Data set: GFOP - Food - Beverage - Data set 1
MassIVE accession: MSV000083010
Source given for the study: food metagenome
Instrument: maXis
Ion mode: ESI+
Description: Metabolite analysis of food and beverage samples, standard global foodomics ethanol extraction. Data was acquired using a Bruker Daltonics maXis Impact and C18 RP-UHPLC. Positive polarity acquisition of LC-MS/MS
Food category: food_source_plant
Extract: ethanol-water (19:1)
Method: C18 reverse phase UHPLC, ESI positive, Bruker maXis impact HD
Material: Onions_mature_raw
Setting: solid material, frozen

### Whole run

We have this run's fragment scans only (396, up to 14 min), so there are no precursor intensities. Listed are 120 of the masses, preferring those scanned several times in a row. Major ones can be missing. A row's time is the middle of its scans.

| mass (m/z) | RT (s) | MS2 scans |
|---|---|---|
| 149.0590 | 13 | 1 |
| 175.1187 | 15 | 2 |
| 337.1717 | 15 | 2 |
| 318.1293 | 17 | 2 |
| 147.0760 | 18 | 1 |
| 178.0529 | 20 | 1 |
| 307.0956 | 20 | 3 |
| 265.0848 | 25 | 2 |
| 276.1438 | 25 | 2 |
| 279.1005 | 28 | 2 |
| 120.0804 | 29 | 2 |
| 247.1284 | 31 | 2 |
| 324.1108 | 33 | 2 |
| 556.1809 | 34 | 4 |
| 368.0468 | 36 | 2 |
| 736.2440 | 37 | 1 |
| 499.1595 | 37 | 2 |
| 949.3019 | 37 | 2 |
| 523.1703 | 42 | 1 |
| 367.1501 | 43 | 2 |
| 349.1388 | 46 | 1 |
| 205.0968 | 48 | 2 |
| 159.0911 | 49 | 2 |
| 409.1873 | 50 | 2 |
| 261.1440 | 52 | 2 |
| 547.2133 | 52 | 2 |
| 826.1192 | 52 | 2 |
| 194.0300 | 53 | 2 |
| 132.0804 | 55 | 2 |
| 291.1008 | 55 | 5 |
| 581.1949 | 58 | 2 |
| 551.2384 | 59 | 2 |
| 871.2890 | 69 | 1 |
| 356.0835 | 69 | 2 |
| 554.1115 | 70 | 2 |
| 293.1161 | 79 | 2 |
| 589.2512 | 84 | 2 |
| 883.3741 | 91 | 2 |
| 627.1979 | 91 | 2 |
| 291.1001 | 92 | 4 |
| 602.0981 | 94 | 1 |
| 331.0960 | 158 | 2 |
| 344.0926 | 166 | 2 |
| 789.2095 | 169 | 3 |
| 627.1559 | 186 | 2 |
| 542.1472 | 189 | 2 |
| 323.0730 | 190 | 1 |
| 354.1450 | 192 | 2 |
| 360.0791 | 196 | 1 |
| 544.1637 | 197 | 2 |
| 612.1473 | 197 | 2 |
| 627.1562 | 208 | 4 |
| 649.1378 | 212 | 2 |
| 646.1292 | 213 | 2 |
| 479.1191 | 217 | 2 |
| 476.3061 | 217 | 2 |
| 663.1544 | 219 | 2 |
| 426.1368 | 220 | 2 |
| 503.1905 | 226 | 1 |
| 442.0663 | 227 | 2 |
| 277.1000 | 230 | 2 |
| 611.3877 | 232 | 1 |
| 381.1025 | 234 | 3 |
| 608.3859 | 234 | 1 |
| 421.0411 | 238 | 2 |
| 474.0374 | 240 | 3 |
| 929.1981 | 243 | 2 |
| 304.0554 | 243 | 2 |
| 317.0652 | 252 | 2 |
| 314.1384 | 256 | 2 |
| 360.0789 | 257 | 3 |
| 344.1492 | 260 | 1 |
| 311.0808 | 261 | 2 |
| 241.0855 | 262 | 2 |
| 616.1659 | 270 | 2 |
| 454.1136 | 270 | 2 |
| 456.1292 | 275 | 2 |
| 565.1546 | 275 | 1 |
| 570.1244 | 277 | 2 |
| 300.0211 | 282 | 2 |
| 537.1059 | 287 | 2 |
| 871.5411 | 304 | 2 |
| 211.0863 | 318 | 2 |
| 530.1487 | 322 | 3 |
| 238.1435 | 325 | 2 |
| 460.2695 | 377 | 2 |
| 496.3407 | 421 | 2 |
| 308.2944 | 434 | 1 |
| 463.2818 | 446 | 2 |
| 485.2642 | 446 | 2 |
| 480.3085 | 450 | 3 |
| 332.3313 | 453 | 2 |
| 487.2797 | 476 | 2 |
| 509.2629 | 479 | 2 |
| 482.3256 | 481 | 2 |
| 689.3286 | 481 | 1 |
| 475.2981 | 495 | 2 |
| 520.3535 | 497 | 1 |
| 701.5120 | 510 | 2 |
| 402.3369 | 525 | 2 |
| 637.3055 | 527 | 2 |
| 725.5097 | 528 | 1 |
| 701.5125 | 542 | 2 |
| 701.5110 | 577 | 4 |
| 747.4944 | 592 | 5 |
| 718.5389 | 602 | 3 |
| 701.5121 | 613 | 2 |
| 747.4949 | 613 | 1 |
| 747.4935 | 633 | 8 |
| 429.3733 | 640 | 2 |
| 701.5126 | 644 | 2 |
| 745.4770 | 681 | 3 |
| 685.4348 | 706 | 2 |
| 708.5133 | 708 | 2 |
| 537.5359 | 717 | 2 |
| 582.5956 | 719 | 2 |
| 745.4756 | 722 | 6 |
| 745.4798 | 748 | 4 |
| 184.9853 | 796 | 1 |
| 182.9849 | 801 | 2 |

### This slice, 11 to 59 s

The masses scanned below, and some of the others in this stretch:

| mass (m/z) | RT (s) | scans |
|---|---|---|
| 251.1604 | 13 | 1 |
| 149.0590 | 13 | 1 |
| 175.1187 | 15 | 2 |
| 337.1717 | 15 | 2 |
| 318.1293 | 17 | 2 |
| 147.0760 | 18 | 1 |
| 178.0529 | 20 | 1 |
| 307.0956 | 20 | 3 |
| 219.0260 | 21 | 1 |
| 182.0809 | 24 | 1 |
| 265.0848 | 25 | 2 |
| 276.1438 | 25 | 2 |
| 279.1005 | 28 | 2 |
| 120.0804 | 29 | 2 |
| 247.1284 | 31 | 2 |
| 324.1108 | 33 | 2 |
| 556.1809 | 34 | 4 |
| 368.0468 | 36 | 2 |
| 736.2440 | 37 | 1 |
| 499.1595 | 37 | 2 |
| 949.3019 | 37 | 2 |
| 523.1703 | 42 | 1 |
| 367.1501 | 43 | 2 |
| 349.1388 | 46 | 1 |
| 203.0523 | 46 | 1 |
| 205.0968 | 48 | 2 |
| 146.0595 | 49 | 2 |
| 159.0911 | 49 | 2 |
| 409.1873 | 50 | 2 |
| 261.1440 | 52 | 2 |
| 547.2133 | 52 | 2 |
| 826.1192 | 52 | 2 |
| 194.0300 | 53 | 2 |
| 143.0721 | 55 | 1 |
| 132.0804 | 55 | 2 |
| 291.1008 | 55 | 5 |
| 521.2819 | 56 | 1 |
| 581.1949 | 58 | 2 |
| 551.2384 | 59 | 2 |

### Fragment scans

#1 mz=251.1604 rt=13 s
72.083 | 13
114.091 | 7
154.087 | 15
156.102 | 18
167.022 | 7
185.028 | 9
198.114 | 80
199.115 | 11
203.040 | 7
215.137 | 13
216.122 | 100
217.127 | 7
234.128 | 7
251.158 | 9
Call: Mass differences fit H2O + NH3 to 216.122.

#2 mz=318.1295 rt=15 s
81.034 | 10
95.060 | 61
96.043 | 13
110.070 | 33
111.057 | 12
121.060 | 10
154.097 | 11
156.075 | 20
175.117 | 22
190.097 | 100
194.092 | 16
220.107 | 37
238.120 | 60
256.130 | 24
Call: Assigned product ions: 190.097 C10H12N3O+, 95.060 C5H7N2+. C12H20N3O7+; most likely C12H19N3O7 as [M+H]+. No structure assigned. Estimated probability 0.94.
Structure candidates for C12H19N3O7 [M+H]+, most likely first:
  <small>D</small>-Fructose-<small>L</small>-histidine, O=C(O)C(Cc1cnc[nH]1)NCC(=O)C(O)C(O)C(O)CO, p=19%
  N-(1-Deoxy-1-fructosyl)histidine, O=C(O)C(Cc1c[nH]cn1)NCC1(O)OC(CO)C(O)C1O, p=12%
  O=C(O)C(Cc1cnc[nH]1)NCC1(O)OCC(O)C(O)C1O, p=5%
  none of these, p=64%

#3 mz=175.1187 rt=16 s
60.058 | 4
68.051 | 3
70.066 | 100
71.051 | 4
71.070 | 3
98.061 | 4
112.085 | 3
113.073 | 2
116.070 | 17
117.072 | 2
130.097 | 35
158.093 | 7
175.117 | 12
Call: Fragments: 130.097 C5H12N3O+, 116.070 C5H10NO2+, 70.066 C4H8N+. The ion is C6H15N4O2+. Estimated probability 1.00.

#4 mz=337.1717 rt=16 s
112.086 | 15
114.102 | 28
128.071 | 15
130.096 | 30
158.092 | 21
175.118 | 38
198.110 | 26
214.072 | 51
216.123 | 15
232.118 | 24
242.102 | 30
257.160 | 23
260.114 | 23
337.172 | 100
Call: Assigned ions: 242.102 C11H16NO5+, 214.072 C9H12NO5+, 175.118 C6H15N4O2+. C12H25N4O7+; most likely C12H24N4O7 as [M+H]+. No structure assigned. Estimated probability 0.91.
Structure candidates for C12H24N4O7 [M+H]+, most likely first:
  N2-Fructopyranosylarginine, N=C(N)NCCCC(NCC1(O)OCC(O)C(O)C1O)C(=O)O, p=17%
  NC(N)=NCCCC(NC(C=O)C(O)C(O)C(O)CO)C(=O)O (in silico), p=8%
  NC(N)=NCCCC(NC1C(O)OC(CO)C(O)C1O)C(=O)O, p=7%
  NC(N)=NCCCC(NCC(=O)C(O)C(O)C(O)CO)C(=O)O, p=6%
  none of these, p=62%

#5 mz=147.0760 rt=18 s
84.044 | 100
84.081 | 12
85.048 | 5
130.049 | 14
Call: Mass differences fit NH3 to 130.049. Assigned ions: 130.049 C5H8NO3+, 84.044 C4H6NO+. [M+H]+ of C5H10N2O3, probably Glutamine, NC(=O)CCC(N)C(=O)O. Estimated probability 0.89.
Structure candidates for C5H10N2O3 [M+H]+, most likely first:
  Glutamine, NC(=O)CCC(N)C(=O)O, p=89%
  none of these, p=11%

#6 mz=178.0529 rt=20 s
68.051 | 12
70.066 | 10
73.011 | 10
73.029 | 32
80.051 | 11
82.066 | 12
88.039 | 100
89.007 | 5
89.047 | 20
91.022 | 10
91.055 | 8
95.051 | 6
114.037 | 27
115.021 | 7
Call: Mass differences fit CH2O2 + H2O to 114.037. Peaks explained: 115.021 C5H7OS+, 114.037 C5H8NS+, 88.039 C3H6NO2+, 73.029 C3H5O2+, 73.011 C3H5S+, 70.066 C4H8N+. Tentatively S-(1-Propenyl)-cysteine sulfoxide, CC=C[S+]([O-])CC(N)C(=O)O (C6H11NO3S, [M+H]+). Estimated probability 0.50.
Structure candidates for C6H11NO3S [M+H]+, most likely first:
  S-(1-Propenyl)-cysteine sulfoxide, CC=C[S+]([O-])CC(N)C(=O)O, p=50%
  none of these, p=50%

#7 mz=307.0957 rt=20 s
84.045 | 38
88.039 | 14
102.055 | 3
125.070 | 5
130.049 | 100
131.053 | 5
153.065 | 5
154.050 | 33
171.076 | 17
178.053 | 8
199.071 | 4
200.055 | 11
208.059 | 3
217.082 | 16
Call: Assigned ions: 130.049 C5H8NO3+, 84.045 C4H6NO+. The ion is C11H19N2O6S+. Estimated probability 0.99.
Structure candidates for C11H18N2O6S [M+H]+, most likely first:
  Glutamyl-S-(C3H5)-Cysteine sulfoxide, CC=C[S+]([O-])CC(NC(=O)CCC(N)C(=O)O)C(=O)O, p=26%
  none of these, p=74%

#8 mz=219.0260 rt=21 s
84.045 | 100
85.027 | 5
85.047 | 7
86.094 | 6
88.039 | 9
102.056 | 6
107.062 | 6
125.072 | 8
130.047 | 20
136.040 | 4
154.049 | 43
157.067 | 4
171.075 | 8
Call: Small ions: 88.039 C3H6NO2+.

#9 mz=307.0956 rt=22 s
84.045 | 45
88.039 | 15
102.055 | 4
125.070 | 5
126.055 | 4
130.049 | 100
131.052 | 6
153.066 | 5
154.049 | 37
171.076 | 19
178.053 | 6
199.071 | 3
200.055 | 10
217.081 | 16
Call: Peaks explained: 130.049 C5H8NO3+, 84.045 C4H6NO+. The ion is C11H19N2O6S+. Estimated probability 0.99.
Structure candidates for C11H18N2O6S [M+H]+, most likely first:
  Glutamyl-S-(C3H5)-Cysteine sulfoxide, CC=C[S+]([O-])CC(NC(=O)CCC(N)C(=O)O)C(=O)O, p=26%
  none of these, p=74%

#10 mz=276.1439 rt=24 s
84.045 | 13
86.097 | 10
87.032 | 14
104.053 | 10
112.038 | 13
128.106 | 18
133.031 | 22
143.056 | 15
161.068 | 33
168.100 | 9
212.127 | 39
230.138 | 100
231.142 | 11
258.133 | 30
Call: Peaks explained: 258.133 C12H20NO5+, 230.138 C11H20NO4+, 212.127 C11H18NO3+, 128.106 C7H14NO+, 112.038 C5H6NO2+, 84.045 C4H6NO+. The ion is C12H22NO6+. Estimated probability 1.00.

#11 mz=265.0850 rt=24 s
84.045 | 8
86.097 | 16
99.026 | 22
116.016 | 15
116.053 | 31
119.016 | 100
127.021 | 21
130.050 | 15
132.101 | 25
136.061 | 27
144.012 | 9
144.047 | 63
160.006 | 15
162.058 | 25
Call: The ion is C9H17N2O5S+. Estimated probability 0.99.

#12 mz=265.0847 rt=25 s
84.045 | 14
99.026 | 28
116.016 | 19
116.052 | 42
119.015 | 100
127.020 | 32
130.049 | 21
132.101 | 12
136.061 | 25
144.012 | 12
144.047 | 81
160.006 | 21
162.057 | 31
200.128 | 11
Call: [M+H]+ of C9H16N2O5S; a weak lead is CC(CSCC(N)C(=O)NCC(=O)O)C(=O)O or something close to it. Estimated probability 0.63. Class: Carboxylic acids and derivatives.

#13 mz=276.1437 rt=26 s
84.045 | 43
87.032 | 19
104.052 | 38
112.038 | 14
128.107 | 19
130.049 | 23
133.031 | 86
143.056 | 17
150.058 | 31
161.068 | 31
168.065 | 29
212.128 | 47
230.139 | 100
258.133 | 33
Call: Mass differences fit H2O to 258.133, CH2O2 to 230.139, CH2O2 + H2O to 212.128. Fragment formulas: 258.133 C12H20NO5+, 230.139 C11H20NO4+, 212.128 C11H18NO3+, 130.049 C5H8NO3+, 128.107 C7H14NO+, 84.045 C4H6NO+. Tentative composition C12H22NO6+. Estimated probability 0.84.
Structure candidates for C12H23NO7 [M+H-H2O]+, most likely first:
  CC(C)CC(NC(C=O)C(O)C(O)C(O)CO)C(=O)O, p=38%
  CCC(C)C(NC(C=O)C(O)C(O)C(O)CO)C(=O)O (in silico), p=5%
  none of these, p=57%

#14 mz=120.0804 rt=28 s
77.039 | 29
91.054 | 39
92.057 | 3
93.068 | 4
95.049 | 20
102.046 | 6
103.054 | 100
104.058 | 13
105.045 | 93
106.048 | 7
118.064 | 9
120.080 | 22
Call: Peaks explained: 103.054 C8H7+, 91.054 C7H7+, 77.039 C6H5+. The ion is C8H10N+. Possibly formed in the source. Estimated probability 1.00.

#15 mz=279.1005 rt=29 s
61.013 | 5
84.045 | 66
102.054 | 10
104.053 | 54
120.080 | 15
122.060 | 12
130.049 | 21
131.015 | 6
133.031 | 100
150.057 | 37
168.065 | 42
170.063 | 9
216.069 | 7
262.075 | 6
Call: Fragment formulas: 133.031 C5H9O2S+, 104.053 C4H10NS+, 84.045 C4H6NO+. C10H18N2O5S, [M+H]+: gamma-Glutamylmethionine or an isomer (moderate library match). CSCCC(N=C(O)CCC(N)C(=O)O)C(=O)O

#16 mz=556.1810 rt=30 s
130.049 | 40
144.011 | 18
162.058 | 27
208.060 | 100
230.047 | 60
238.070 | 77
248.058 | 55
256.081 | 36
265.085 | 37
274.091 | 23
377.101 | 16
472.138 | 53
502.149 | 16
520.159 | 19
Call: Fragment formulas: 248.058 C9H14NO5S+, 238.070 C11H12NO5+, 230.047 C9H12NO4S+, 208.060 C10H10NO4+. C20H34N3O13S+; most likely C20H33N3O13S as [M+H]+. No structure assigned. Estimated probability 0.95.

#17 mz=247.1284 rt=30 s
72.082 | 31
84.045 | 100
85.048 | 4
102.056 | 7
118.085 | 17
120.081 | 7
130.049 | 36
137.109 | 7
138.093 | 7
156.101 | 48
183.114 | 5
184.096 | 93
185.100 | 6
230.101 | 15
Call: Mass differences fit NH3 to 230.101. Tentatively gamma-glutamylvaline, CC(C)C(NC(=O)CCC(N)C(=O)O)C(=O)O (C10H18N2O5, [M+H]+). Estimated probability 0.56. Class: Carboxylic acids and derivatives.
Structure candidates for C10H18N2O5 [M+H]+, most likely first:
  gamma-glutamylvaline, CC(C)C(NC(=O)CCC(N)C(=O)O)C(=O)O, p=56%
  2-amino-5-[[(1S)-1-carboxybutyl]amino]-5-oxopentanoic acid, CCCC(NC(=O)CCC(N)C(=O)O)C(=O)O, p=4%
  H-glu-val-oh, CC(C)C(NC(=O)C(N)CCC(=O)O)C(=O)O, p=3%
  none of these, p=37%

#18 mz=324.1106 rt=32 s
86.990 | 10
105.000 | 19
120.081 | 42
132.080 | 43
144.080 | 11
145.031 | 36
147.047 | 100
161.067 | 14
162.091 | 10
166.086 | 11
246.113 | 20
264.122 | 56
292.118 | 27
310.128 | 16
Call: C12H22NO7S+; most likely C12H21NO7S as [M+H]+. No structure assigned. This scan alone may not settle the call. Estimated probability 0.82.

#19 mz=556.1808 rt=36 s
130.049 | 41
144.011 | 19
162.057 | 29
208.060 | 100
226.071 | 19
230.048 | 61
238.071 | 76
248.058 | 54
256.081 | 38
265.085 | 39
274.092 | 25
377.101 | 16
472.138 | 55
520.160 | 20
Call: Assigned product ions: 238.071 C11H12NO5+, 208.060 C10H10NO4+. C20H34N3O13S+; most likely C20H33N3O13S as [M+H]+. No structure assigned. Estimated probability 0.95.

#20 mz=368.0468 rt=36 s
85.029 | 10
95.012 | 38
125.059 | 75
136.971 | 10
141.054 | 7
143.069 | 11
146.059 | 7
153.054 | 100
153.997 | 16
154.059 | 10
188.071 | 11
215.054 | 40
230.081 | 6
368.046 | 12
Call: Small ions: 95.012 C5H3O2+, 85.029 C4H5O2+. Ranked ion formulas (unconfirmed): C10H15N3O10P+, score 0.08.

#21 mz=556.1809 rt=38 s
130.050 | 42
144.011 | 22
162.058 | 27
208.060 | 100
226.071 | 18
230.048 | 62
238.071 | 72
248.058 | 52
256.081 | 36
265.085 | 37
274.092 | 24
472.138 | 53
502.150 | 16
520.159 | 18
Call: Assigned product ions: 238.071 C11H12NO5+, 208.060 C10H10NO4+. C20H34N3O13S+; most likely C20H33N3O13S as [M+H]+. No structure assigned. Estimated probability 0.95.

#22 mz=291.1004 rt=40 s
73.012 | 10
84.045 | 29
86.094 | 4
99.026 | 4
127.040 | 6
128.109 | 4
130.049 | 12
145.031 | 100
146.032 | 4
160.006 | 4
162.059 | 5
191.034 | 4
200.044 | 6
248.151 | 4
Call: Assigned product ions: 145.031 C6H9O2S+, 130.049 C5H8NO3+, 99.026 C5H7S+, 84.045 C4H6NO+. Formula C11H18N2O5S, ion [M+H]+. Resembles Glutamyl-S-allylcysteine (C=CCSCC(NC(=O)CCC(N)C(=O)O)C(=O)O) but not peak for peak; possibly an isomer.

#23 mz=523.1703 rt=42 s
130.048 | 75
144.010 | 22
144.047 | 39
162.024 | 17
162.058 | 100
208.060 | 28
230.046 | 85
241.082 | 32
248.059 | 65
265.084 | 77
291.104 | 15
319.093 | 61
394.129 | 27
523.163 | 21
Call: Mass differences fit C5H7NO3 to 394.129.

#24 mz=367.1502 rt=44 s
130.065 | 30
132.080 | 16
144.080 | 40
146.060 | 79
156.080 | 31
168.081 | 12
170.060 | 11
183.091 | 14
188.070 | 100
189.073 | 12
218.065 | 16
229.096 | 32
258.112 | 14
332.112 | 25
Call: Diagnostic: 130.065 indolylmethyl (quinolinium). 1-beta-D-Glucopyranosyl-L-tryptophan, C17H22N2O7, [M+H]+, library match (level 2). SMILES NC(Cc1cn(C2OC(CO)C(O)C(O)C2O)c2ccccc12)C(=O)O

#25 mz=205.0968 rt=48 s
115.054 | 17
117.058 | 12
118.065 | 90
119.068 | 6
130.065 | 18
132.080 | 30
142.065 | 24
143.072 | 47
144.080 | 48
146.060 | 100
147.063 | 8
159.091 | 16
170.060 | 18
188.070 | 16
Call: Peaks explained: 146.060 C9H8NO+, 144.080 C10H10N+, 118.065 C8H8N+. Putatively Tryptophan (C11H12N2O2, [M+H]+): NC(Cc1c[nH]c2ccccc12)C(=O)O

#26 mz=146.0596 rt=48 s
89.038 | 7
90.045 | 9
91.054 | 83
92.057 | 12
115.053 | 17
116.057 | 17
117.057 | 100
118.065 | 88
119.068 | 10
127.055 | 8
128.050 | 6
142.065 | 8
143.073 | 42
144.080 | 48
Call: Fragments: 128.050 C9H6N+, 118.065 C8H8N+, 91.054 C7H7+, 89.038 C7H5+. The ion is C9H8NO+. Possibly formed in the source. Estimated probability 1.00.

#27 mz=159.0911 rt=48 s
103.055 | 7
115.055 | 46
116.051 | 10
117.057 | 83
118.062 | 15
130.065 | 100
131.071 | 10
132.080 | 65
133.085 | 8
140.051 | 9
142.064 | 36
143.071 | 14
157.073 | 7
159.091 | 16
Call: Assigned ions: 132.080 C9H10N+, 130.065 C9H8N+, 115.055 C9H7+. C10H11N2+; most likely C10H10N2 as [M+H]+. No structure assigned. Estimated probability 0.94. Class: Indoles and derivatives.
Structure candidates for C10H10N2 [M+H]+, most likely first:
  1,2,3,4-tetrahydropyrrolo[2,3-b]indole, c1ccc2c3c([nH]c2c1)NCC3, p=39%
  3-(aziridin-2-yl)-1H-indole, c1ccc2c(C3CN3)c[nH]c2c1, p=10%
  2-(1H-indol-3-yl)ethanimine, N=CCc1c[nH]c2ccccc12, p=6%
  none of these, p=45%

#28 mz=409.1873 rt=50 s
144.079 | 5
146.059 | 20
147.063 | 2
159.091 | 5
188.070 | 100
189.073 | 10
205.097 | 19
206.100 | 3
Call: Comes out with scan 25, and the two masses fit one molecule, C11H12N2O2, as [M+H]+ there and [2M+H]+ here. The ion is then C22H25N4O4+.

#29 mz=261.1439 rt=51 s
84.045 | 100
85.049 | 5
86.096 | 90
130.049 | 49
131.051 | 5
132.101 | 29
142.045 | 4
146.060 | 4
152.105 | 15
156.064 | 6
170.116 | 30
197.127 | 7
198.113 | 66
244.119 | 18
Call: C11H20N2O5, [M+H]+: gamma-Glutamylleucine or an isomer (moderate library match). CC(C)CC(NC(=O)CCC(N)C(=O)O)C(=O)O

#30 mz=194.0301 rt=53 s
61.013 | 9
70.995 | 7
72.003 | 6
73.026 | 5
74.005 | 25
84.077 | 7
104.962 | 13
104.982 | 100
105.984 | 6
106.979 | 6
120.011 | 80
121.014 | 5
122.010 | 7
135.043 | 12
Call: Peaks explained: 120.011 C3H6NO2S+, 104.982 C3H5S2+, 74.005 C2H4NS+, 70.995 C3H3S+. C6H12NO2S2+; most likely C6H11NO2S2 as [M+H]+. No structure assigned. Estimated probability 0.93.
Structure candidates for C6H11NO2S2 [M+H]+, most likely first:
  2-amino-3-[(1E)-prop-1-en-1-yldisulfanyl]propanoic acid, CC=CSSCC(N)C(=O)O, p=20%
  CC1(C)NC(C(=O)O)CSS1 (in silico), p=11%
  CC1CSSCC(C(=O)O)N1 (in silico), p=3%
  none of these, p=66%

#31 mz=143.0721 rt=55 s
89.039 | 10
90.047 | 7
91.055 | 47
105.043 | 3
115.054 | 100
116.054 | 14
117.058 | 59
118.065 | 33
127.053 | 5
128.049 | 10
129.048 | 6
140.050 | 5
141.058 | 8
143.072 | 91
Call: Mass differences fit 3 H2O to 89.039. Small ions: 128.049 C9H6N+, 127.053 C10H7+, 115.054 C9H7+, 91.055 C7H7+, 89.039 C7H5+. Commonly read as 91.055 (benzyl or tropylium), though other structures fit.

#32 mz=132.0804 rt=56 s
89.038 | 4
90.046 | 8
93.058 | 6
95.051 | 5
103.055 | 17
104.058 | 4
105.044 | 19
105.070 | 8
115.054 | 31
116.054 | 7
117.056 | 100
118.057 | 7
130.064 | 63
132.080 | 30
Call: Fragment formulas: 115.054 C9H7+, 105.070 C8H9+, 89.038 C7H5+. The ion is C9H10N+. Estimated probability 1.00.

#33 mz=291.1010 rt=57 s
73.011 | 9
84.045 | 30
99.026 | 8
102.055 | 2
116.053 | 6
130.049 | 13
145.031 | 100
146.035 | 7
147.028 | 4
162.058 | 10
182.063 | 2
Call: Assigned ions: 162.058 C6H12NO2S+, 145.031 C6H9O2S+, 130.049 C5H8NO3+, 84.045 C4H6NO+. The ion is C11H19N2O5S+. Estimated probability 1.00. Class: Carboxylic acids and derivatives.

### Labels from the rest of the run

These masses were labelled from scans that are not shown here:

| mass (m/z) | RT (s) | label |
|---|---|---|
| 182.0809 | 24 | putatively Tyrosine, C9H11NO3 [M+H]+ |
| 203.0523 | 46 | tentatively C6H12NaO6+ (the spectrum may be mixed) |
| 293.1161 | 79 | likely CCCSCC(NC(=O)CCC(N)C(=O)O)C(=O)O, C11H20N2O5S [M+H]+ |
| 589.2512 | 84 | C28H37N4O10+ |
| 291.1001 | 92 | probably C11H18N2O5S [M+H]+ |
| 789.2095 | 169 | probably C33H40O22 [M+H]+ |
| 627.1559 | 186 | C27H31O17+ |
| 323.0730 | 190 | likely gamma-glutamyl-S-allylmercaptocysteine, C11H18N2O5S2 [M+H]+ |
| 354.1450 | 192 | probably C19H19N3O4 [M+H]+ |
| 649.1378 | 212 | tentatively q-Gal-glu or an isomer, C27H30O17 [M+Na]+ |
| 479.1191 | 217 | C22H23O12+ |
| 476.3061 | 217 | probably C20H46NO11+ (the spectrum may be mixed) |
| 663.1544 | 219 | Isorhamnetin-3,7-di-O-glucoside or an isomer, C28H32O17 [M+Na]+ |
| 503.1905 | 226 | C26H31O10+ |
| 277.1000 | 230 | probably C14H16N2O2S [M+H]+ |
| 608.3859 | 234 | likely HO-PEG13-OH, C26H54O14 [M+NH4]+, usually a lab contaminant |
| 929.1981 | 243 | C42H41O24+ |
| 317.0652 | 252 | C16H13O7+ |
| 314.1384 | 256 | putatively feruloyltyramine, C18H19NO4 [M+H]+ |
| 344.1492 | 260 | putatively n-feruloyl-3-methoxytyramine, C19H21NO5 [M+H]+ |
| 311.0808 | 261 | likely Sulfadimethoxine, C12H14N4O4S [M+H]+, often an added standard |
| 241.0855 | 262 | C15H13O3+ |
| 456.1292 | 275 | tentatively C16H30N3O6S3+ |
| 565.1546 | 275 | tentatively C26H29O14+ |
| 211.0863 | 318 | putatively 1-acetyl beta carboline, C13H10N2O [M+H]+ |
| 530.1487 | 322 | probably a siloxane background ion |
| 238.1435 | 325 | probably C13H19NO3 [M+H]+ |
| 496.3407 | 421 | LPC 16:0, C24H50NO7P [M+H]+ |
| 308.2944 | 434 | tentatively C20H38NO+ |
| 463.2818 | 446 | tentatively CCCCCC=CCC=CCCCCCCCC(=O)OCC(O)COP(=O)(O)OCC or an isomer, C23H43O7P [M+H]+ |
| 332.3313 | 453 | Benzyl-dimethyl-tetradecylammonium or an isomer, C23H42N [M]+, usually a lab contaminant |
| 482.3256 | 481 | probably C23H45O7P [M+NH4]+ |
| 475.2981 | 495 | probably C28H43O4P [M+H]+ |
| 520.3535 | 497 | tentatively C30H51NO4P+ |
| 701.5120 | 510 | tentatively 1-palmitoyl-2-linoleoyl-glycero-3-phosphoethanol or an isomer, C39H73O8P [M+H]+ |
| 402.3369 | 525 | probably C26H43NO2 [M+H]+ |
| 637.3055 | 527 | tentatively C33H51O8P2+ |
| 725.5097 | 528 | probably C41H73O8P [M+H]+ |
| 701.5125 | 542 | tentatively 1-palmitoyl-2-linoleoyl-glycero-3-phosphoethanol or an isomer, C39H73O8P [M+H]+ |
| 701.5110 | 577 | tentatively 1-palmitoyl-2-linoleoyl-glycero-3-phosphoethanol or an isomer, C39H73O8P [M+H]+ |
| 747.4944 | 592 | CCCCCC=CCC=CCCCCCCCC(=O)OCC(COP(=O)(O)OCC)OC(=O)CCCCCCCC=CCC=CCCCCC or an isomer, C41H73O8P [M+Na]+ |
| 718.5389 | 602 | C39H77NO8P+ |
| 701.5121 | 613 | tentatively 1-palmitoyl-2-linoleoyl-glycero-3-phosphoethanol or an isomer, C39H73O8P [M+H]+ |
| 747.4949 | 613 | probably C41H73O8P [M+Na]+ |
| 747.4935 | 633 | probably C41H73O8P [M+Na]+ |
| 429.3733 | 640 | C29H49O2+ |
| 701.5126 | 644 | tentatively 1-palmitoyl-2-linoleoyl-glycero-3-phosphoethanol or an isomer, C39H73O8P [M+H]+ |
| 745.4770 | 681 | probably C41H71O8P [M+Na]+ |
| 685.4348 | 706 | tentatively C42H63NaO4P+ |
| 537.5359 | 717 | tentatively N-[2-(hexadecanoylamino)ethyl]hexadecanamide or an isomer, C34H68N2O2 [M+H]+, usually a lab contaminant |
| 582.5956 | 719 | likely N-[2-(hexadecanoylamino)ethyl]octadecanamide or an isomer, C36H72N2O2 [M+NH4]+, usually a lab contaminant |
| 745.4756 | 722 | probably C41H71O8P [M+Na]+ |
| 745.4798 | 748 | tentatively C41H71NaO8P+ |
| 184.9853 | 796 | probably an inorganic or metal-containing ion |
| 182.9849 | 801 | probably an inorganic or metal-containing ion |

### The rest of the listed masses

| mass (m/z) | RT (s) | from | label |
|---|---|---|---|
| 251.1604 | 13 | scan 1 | unknown |
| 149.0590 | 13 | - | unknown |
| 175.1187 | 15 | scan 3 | C6H15N4O2+ |
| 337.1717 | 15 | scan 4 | probably C12H24N4O7 [M+H]+ |
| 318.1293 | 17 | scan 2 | probably C12H19N3O7 [M+H]+ |
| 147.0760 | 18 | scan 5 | likely Glutamine, C5H10N2O3 [M+H]+ |
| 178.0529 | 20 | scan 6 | tentatively S-(1-Propenyl)-cysteine sulfoxide, C6H11NO3S [M+H]+ |
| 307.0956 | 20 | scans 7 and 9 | C11H19N2O6S+ |
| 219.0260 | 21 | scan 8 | unknown |
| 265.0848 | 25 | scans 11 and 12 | tentatively CC(CSCC(N)C(=O)NCC(=O)O)C(=O)O or an isomer, C9H16N2O5S [M+H]+ |
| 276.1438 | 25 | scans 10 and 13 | C12H22NO6+ |
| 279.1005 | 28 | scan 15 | tentatively gamma-Glutamylmethionine or an isomer, C10H18N2O5S [M+H]+ |
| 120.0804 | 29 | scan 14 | C8H10N+ |
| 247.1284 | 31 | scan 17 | tentatively gamma-glutamylvaline, C10H18N2O5 [M+H]+ |
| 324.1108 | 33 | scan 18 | probably C12H21NO7S [M+H]+ |
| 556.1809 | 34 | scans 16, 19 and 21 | probably C20H33N3O13S [M+H]+ |
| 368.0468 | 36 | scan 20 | unknown |
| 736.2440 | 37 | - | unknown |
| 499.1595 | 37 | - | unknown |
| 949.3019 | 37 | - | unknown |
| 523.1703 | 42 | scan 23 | unknown |
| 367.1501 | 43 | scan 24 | putatively 1-beta-D-Glucopyranosyl-L-tryptophan, C17H22N2O7 [M+H]+ |
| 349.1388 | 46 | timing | probably [M+H-H2O]+ of the molecule that gives 367.1501 (putatively 1-beta-D-Glucopyranosyl-L-tryptophan) |
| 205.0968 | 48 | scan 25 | putatively Tryptophan, C11H12N2O2 [M+H]+ |
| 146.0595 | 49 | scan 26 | C9H8NO+ |
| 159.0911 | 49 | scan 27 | probably C10H10N2 [M+H]+ |
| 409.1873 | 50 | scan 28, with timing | probably [2M+H]+ of the molecule that gives 205.0968 (putatively Tryptophan) |
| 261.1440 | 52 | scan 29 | tentatively gamma-Glutamylleucine or an isomer, C11H20N2O5 [M+H]+ |
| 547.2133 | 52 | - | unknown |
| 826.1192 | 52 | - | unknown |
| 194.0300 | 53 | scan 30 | probably C6H11NO2S2 [M+H]+ |
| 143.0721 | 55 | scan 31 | unknown |
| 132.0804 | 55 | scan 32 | C9H10N+ |
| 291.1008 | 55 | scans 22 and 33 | tentatively Glutamyl-S-allylcysteine or an isomer, C11H18N2O5S [M+H]+ |
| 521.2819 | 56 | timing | probably [2M+H]+ of the molecule that gives 261.1440 (tentatively gamma-Glutamylleucine or an isomer) |
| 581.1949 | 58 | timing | probably [2M+H]+ of the molecule that gives 291.1008 (tentatively Glutamyl-S-allylcysteine or an isomer) |
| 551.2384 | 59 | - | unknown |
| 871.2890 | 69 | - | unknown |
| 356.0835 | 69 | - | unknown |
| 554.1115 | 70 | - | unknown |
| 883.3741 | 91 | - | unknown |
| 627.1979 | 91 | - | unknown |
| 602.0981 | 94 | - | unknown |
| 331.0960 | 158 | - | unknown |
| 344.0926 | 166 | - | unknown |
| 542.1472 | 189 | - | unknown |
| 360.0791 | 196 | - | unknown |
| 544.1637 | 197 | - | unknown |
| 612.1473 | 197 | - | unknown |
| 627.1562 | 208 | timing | probably [M+H]+ of the molecule that gives 649.1378 (tentatively q-Gal-glu or an isomer) |
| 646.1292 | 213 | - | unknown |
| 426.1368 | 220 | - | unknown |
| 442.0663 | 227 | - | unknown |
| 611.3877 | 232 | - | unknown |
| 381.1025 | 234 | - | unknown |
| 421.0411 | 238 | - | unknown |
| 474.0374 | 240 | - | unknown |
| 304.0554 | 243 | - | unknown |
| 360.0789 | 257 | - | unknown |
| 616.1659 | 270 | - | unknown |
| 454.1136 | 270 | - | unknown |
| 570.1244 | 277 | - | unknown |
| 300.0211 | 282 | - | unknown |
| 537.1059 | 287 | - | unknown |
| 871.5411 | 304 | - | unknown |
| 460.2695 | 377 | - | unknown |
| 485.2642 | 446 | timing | probably [M+Na]+ of the molecule that gives 463.2818 (tentatively CCCCCC=CCC=CCCCCCCCC(=O)OCC(O)COP(=O)(O)OCC or an isomer) |
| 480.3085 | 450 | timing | probably [M+NH4]+ of the molecule that gives 463.2818 (tentatively CCCCCC=CCC=CCCCCCCCC(=O)OCC(O)COP(=O)(O)OCC or an isomer) |
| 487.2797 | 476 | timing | probably [M+Na]+ of the molecule that gives 482.3256 (C23H45O7P) |
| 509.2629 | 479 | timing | probably [M+2Na-H]+ of the molecule that gives 482.3256 (C23H45O7P) |
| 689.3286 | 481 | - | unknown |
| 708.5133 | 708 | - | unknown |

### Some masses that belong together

- At 43 s, 2 masses probably come from one molecule, putatively 1-beta-D-Glucopyranosyl-L-tryptophan (C17H22N2O7): 367.1501 [M+H]+ and 349.1388 [M+H-H2O]+.
- At 48 s, 2 masses probably come from one molecule, putatively Tryptophan (C11H12N2O2): 205.0968 [M+H]+ and 409.1873 [2M+H]+.
- At 52 s, 2 masses probably come from one molecule, tentatively gamma-Glutamylleucine or an isomer (C11H20N2O5): 261.1440 [M+H]+ and 521.2819 [2M+H]+.
- At 55 s, 2 masses probably come from one molecule, tentatively Glutamyl-S-allylcysteine or an isomer (C11H18N2O5S): 291.1008 [M+H]+ and 581.1949 [2M+H]+.
- At 212 s, 2 masses probably come from one molecule, tentatively q-Gal-glu or an isomer (C27H30O17): 649.1378 [M+Na]+ and 627.1562 [M+H]+.
- At 446 s, 3 masses probably come from one molecule, tentatively CCCCCC=CCC=CCCCCCCCC(=O)OCC(O)COP(=O)(O)OCC or an isomer (C23H43O7P): 463.2818 [M+H]+, 485.2642 [M+Na]+ and 480.3085 [M+NH4]+.
- At 481 s, 3 masses probably come from one molecule, C23H45O7P: 482.3256 [M+NH4]+, 487.2797 [M+Na]+ and 509.2629 [M+2Na-H]+.